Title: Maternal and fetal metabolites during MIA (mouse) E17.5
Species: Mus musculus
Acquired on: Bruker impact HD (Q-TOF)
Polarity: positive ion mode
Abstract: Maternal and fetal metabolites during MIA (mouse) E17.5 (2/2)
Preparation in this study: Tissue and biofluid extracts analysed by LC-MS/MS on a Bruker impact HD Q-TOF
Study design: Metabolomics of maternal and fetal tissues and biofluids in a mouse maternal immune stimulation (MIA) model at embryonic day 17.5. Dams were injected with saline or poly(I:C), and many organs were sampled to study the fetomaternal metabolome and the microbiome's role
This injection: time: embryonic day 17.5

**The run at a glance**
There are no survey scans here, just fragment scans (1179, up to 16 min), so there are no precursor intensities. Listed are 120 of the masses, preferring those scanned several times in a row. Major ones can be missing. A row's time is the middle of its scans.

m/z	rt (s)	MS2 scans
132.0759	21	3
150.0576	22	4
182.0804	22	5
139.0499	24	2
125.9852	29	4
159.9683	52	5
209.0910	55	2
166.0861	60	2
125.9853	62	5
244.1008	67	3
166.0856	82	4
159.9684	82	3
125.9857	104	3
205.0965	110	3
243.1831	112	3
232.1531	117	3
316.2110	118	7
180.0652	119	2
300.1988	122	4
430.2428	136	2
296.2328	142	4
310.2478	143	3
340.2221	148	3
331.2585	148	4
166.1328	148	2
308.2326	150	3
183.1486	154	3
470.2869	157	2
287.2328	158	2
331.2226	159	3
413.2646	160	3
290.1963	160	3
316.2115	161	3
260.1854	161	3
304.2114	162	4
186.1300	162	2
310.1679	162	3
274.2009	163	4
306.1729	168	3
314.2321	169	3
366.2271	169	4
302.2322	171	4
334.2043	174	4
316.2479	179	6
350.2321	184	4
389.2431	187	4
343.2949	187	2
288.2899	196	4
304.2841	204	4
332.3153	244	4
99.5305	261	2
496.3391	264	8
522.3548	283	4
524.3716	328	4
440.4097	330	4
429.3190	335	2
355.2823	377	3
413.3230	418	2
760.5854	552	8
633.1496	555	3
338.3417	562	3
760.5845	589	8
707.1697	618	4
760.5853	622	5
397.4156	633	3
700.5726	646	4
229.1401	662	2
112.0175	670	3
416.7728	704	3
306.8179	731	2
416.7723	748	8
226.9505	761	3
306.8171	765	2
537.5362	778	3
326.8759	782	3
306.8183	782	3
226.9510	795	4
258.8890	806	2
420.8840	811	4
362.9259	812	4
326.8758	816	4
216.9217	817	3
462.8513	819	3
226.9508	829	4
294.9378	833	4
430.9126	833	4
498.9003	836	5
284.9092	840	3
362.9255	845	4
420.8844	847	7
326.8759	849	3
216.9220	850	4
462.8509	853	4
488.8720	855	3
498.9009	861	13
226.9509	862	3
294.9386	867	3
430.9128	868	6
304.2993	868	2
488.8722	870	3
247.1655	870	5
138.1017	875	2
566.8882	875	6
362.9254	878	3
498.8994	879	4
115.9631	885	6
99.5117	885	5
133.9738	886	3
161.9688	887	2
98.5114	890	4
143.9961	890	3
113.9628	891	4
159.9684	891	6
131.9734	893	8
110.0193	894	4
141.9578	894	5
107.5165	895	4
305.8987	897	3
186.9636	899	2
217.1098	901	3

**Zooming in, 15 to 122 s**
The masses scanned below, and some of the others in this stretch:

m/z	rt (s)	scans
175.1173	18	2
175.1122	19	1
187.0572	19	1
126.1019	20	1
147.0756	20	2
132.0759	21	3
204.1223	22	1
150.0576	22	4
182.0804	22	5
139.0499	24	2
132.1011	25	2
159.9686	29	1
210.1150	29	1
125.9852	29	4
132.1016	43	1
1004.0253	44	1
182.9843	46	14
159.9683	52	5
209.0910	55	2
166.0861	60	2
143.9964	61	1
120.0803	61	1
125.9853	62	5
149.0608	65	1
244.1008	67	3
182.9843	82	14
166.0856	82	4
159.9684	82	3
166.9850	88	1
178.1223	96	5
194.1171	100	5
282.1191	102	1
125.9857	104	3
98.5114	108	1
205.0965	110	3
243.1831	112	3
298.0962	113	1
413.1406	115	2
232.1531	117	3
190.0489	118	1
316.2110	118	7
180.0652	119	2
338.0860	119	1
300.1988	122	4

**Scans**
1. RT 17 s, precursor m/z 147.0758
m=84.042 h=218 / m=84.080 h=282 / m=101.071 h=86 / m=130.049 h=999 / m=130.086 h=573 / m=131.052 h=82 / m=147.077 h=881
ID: The ion is C5H11N2O3+. A better scan would help confirm this.

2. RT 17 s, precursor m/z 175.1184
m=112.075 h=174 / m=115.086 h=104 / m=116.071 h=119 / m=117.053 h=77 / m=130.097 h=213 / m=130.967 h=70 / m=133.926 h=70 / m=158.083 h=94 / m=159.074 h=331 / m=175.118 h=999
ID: The ion is C6H15N4O2+. A better scan would help confirm this.

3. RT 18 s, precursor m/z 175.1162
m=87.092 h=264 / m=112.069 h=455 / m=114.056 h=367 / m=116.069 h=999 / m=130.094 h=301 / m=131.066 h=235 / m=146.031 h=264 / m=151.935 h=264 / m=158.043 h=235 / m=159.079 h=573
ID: Mass differences fit CH3NO to 130.094.

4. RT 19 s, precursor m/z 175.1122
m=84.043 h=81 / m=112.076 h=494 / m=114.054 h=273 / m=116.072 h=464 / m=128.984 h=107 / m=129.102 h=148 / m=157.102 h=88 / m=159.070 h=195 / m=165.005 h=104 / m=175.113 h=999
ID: Mass differences fit H2O to 157.102.

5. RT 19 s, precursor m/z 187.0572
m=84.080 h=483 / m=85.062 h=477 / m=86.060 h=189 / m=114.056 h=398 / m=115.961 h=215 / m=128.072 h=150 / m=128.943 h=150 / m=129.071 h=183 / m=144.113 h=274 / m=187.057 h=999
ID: No annotation.

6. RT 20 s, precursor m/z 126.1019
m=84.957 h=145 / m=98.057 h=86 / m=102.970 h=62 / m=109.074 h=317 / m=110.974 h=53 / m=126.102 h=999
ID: Ion formula probably C6H12N3+. A better scan would help confirm this.

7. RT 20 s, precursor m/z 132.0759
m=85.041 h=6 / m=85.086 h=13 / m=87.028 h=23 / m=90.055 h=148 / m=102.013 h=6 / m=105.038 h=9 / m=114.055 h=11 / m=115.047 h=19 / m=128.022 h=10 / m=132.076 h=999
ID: Tentatively Creatine, CN(CC(=O)O)C(=N)N (C4H9N3O2, [M+H]+). (p = 0.57). Class: Carboxylic acids and derivatives. A better scan would help confirm this.
Peak assignments:
132.076 = C4H10N3O2+ (precursor)
90.055 = C3H8NO2+ (CH2N2 lost)
85.041 = C3H5N2O+ (CH5NO lost)
Structure candidates for C4H9N3O2 [M+H]+, most likely first:
Creatine, CN(CC(=O)O)C(=N)N, p=0.57
something else, p=0.43

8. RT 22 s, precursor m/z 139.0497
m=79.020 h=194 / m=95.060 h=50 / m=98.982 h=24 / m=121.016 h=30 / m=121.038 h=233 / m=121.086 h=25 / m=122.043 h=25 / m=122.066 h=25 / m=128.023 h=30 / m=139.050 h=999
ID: Likely formula C6H6N2O2 ([M+H]+, ion C6H7N2O2+).

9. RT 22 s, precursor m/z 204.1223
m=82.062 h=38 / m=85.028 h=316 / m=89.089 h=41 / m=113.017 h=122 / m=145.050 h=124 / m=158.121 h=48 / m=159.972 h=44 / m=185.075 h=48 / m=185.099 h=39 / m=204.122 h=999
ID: The ion is C9H18NO4+.

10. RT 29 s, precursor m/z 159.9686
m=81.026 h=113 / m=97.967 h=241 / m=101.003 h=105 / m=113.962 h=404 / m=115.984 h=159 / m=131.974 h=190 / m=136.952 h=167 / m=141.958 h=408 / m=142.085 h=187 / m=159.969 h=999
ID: Reads as inorganic or metal-containing ion. (p = 0.80)

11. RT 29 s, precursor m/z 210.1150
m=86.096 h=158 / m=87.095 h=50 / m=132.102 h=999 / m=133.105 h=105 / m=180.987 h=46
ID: Ranked ion formulas (unconfirmed): C8H20NO3S+ 0.23.

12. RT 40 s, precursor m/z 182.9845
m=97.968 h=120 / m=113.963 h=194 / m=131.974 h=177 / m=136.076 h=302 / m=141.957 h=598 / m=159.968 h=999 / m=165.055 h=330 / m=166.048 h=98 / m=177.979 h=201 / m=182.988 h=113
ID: Reads as inorganic or metal-containing ion. (p = 0.80)

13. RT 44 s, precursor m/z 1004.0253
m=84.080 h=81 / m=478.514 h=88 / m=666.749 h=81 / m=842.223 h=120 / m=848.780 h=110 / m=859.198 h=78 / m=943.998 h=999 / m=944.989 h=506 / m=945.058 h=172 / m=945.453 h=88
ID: Mass differences fit C2H4O2 to 943.998.

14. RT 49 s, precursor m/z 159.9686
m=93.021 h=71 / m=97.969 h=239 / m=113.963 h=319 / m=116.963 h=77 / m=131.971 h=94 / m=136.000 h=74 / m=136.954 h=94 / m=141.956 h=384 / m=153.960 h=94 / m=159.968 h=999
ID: Reads as inorganic or metal-containing ion. (p = 0.80)

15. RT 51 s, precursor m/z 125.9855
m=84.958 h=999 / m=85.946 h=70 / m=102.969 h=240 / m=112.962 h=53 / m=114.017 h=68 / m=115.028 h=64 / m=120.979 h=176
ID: Likely calcium adduct ion: CaC3H4NO2+. (p = 0.89)

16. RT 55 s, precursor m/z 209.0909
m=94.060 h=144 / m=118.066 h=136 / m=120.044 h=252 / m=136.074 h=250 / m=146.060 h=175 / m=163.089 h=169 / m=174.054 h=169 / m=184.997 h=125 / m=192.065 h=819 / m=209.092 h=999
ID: [M+H]+ of C10H12N2O3, probably Kynurenine, Nc1ccccc1C(=O)CC(N)C(=O)O. A better scan would help confirm this. (p = 0.89).
Peak assignments:
209.092 = C10H13N2O3+ (precursor)
192.065 = C10H10NO3+ (NH3 lost)
174.054 = C10H8NO2+ (H2O + NH3 lost)
146.060 = C9H8NO+ (CH5NO2 lost)
120.044 = C7H6NO+ (C3H7NO2 lost)
118.066 = C8H8N+ (C2H5NO3 lost)
Structure candidates for C10H12N2O3 [M+H]+, most likely first:
Kynurenine, Nc1ccccc1C(=O)CC(N)C(=O)O, p=0.89
something else, p=0.11

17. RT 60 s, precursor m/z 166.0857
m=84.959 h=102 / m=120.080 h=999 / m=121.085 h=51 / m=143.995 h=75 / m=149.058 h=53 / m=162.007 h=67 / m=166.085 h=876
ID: [M+H]+ of C9H11NO2, probably Phenylalanine, NC(Cc1ccccc1)C(=O)O. A better scan would help confirm this. (p = 0.83).
Peak assignments:
166.085 = C9H12NO2+ (precursor)
120.080 = C8H10N+ phenylalanine immonium
Structure candidates for C9H11NO2 [M+H]+, most likely first:
Phenylalanine, NC(Cc1ccccc1)C(=O)O, p=0.83
something else, p=0.17

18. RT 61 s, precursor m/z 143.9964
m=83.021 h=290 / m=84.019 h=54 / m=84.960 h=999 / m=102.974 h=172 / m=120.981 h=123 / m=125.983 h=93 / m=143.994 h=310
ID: Reads as inorganic or metal-containing ion. (p = 0.80)

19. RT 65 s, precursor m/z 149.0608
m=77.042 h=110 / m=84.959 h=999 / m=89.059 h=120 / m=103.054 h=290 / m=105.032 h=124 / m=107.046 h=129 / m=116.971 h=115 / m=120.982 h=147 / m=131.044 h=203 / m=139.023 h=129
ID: Comes out with scan 17, and together they fit one molecule, C9H11NO2, as [M+H]+ there and [M+H-NH3]+ here. The ion is then C9H9O2+.

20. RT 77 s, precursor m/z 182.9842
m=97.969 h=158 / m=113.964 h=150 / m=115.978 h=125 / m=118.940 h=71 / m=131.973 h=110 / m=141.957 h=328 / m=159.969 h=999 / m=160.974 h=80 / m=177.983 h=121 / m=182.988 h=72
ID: Reads as inorganic or metal-containing ion. (p = 0.80)

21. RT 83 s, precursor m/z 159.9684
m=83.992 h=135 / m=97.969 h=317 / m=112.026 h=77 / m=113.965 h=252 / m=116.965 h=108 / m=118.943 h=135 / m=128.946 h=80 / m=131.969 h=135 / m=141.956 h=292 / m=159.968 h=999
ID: Reads as inorganic or metal-containing ion. A better scan would help confirm this. (p = 0.78)

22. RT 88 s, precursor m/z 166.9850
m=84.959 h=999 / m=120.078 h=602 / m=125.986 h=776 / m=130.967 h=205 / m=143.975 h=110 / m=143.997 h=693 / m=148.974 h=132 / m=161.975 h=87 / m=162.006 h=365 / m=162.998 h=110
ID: Reads as inorganic or metal-containing ion. (p = 0.80)

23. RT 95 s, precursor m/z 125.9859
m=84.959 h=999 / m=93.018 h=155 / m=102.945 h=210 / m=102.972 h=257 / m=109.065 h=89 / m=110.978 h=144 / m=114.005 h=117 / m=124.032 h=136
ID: Likely calcium adduct ion: CaC3H4NO2+. A better scan would help confirm this. (p = 0.79)

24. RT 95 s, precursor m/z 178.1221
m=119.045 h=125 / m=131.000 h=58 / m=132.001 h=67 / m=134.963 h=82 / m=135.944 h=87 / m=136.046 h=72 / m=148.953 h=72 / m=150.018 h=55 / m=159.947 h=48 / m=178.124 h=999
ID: Ion formula probably C11H16NO+. A better scan would help confirm this.

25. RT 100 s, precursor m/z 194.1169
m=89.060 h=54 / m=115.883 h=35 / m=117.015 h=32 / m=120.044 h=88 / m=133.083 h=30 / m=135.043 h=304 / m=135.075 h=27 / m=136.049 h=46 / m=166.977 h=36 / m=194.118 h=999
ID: Likely formula C11H15NO2 ([M+H]+, ion C11H16NO2+).

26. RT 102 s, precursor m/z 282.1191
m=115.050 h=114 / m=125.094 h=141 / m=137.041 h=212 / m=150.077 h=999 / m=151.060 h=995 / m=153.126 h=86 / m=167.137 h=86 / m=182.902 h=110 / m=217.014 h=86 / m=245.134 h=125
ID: Ion formula probably C11H16N5O4+. A better scan would help confirm this. (p = 0.75).
Peak assignments:
150.077 = C6H8N5+
115.050 = C4H7N2O2+

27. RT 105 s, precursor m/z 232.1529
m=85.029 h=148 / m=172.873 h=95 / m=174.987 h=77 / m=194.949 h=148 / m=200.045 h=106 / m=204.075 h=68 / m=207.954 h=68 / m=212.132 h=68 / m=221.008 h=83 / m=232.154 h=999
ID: The ion is C11H22NO4+. A better scan would help confirm this.

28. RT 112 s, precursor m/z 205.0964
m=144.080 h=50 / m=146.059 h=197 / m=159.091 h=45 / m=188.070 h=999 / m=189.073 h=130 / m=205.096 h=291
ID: [M+H]+ of C11H12N2O2, probably Tryptophan, NC(Cc1c[nH]c2ccccc12)C(=O)O. (p = 0.84). Class: Indoles and derivatives.
Peak assignments:
205.096 = C11H13N2O2+ (precursor)
188.070 = C11H10NO2+ (NH3 lost)
159.091 = C10H11N2+ tryptophan immonium
146.059 = C9H8NO+ (C2H5NO lost)
144.080 = C10H10N+ (CH3NO2 lost)
Structure candidates for C11H12N2O2 [M+H]+, most likely first:
Tryptophan, NC(Cc1c[nH]c2ccccc12)C(=O)O, p=0.84
something else, p=0.16

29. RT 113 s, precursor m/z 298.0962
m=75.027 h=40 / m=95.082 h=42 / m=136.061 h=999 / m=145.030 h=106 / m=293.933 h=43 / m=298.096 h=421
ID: [M+H]+ of C11H15N5O3S: 5'-methylthioadenosine, CSCC1OC(n2cnc3c(N)ncnc32)C(O)C1O, or an isomer much like it. (p = 0.92). Class: 5'-deoxyribonucleosides.
Peak assignments:
298.096 = C11H16N5O3S+ (precursor)
136.061 = C5H6N5+
75.027 = C3H7S+
Structure candidates for C11H15N5O3S [M+H]+, most likely first:
5'-methylthioadenosine, CSCC1OC(n2cnc3c(N)ncnc32)C(O)C1O, p=0.46
something else, p=0.54

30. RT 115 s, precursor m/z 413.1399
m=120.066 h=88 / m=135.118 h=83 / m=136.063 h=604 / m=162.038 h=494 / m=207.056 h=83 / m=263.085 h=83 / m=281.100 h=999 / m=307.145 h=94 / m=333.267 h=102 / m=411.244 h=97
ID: Tentatively N6-Threonylcarbamoyladenosine, CC(O)C(NC(=O)Nc1ncnc2c1ncn2C1OC(CO)C(O)C1O)C(=O)O (C15H20N6O8, [M+H]+). (p = 0.56). Class: Purine nucleosides.
Peak assignments:
281.100 = C10H13N6O4+
207.056 = C13H7N2O+
136.063 = C5H6N5+
120.066 = C4H10NO3+
Structure candidates for C15H20N6O8 [M+H]+, most likely first:
N6-Threonylcarbamoyladenosine, CC(O)C(NC(=O)Nc1ncnc2c1ncn2C1OC(CO)C(O)C1O)C(=O)O, p=0.56
CC(O)C(NC(=O)Nc1ncnc2c1ncn2C1(CO)OCC(O)C1O)C(=O)O, p=0.05
CC(O)C(NC(=O)Nc1ncnc2c1ncn2C1(O)COC(CO)C1O)C(=O)O, p=0.04
something else, p=0.35

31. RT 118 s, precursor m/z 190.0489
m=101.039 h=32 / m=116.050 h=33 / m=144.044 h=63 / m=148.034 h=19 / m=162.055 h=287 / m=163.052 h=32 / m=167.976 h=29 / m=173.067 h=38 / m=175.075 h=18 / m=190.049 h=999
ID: [M+H]+ of C10H7NO3, probably Kynurenic acid, O=C(O)c1cc(=O)c2ccccc2[nH]1. A better scan would help confirm this. (p = 0.71).
Peak assignments:
190.049 = C10H8NO3+ (precursor)
162.055 = C9H8NO2+ (CO lost)
144.044 = C9H6NO+ (CH2O2 lost)
116.050 = C8H6N+ (C2H2O3 lost)
101.039 = C8H5+ (C2H3NO3 lost)
Structure candidates for C10H7NO3 [M+H]+, most likely first:
Kynurenic acid, O=C(O)c1cc(=O)c2ccccc2[nH]1, p=0.71
8-hydroxy-2-quinolinecarboxylic acid, O=C(O)c1ccc2cccc(O)c2n1, p=0.04
something else, p=0.25

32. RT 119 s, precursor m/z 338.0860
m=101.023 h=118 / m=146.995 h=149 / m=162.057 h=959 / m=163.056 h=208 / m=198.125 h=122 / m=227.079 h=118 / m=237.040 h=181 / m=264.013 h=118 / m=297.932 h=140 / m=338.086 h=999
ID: Ion formula probably C15H16NO8+. A better scan would help confirm this.

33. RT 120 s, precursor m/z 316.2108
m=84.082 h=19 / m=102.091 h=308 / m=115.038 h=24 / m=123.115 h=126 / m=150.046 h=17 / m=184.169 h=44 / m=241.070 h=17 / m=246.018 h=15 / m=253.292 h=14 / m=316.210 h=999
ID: Ion formula probably C16H30NO5+. (p = 0.58).
Peak assignments:
316.210 = C16H30NO5+ (precursor)
184.169 = C11H22NO+
115.038 = C5H7O3+
102.091 = C5H12NO+
84.082 = C5H10N+
Structure candidates for C16H29NO5 [M+H]+, most likely first:
COC(=O)CCC(=O)OCCN1C(C)(C)CC(O)CC1(C)C, p=0.38
something else, p=0.62

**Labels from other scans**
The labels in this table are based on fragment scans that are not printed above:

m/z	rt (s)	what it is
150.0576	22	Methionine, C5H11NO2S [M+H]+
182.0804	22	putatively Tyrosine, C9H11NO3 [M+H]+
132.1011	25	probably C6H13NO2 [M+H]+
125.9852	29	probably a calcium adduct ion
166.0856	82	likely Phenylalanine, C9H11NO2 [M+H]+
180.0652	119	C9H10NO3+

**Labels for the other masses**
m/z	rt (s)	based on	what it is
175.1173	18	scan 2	probably C6H15N4O2+
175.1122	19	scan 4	unknown
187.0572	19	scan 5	unknown
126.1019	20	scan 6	tentatively C6H12N3+
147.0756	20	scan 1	probably C5H11N2O3+
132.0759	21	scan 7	tentatively Creatine, C4H9N3O2 [M+H]+
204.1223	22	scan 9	probably C9H18NO4+
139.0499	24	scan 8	probably C6H6N2O2 [M+H]+
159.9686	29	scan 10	probably an inorganic or metal-containing ion
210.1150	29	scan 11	unknown
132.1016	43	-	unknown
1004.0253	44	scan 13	unknown
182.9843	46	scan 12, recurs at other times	probably an inorganic or metal-containing ion (perhaps background, or a peak's tail)
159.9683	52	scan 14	probably an inorganic or metal-containing ion
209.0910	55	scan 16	likely Kynurenine, C10H12N2O3 [M+H]+
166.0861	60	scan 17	likely Phenylalanine, C9H11NO2 [M+H]+
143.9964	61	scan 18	probably an inorganic or metal-containing ion
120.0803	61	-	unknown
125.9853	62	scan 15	probably a calcium adduct ion
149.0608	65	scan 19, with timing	probably [M+H-NH3]+ of the molecule that gives 166.0861 (likely Phenylalanine)
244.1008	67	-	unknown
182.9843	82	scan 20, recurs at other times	probably an inorganic or metal-containing ion (perhaps background, or a peak's tail)
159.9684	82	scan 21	probably an inorganic or metal-containing ion
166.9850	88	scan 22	probably an inorganic or metal-containing ion
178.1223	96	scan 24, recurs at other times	tentatively C11H16NO+ (perhaps background, or a peak's tail)
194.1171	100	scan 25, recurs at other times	probably C11H15NO2 [M+H]+ (perhaps background, or a peak's tail)
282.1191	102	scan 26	tentatively C11H16N5O4+
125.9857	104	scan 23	probably a calcium adduct ion
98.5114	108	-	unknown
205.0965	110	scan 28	likely Tryptophan, C11H12N2O2 [M+H]+
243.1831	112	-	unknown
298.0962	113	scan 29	5'-methylthioadenosine or an isomer, C11H15N5O3S [M+H]+
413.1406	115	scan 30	tentatively N6-Threonylcarbamoyladenosine, C15H20N6O8 [M+H]+
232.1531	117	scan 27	probably C11H22NO4+
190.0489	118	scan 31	likely Kynurenic acid, C10H7NO3 [M+H]+
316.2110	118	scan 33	tentatively C16H30NO5+
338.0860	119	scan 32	tentatively C15H16NO8+
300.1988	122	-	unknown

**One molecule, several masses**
- At 60 s, 2 masses probably come from one molecule, likely Phenylalanine (C9H11NO2): 166.0861 [M+H]+ and 149.0608 [M+H-NH3]+.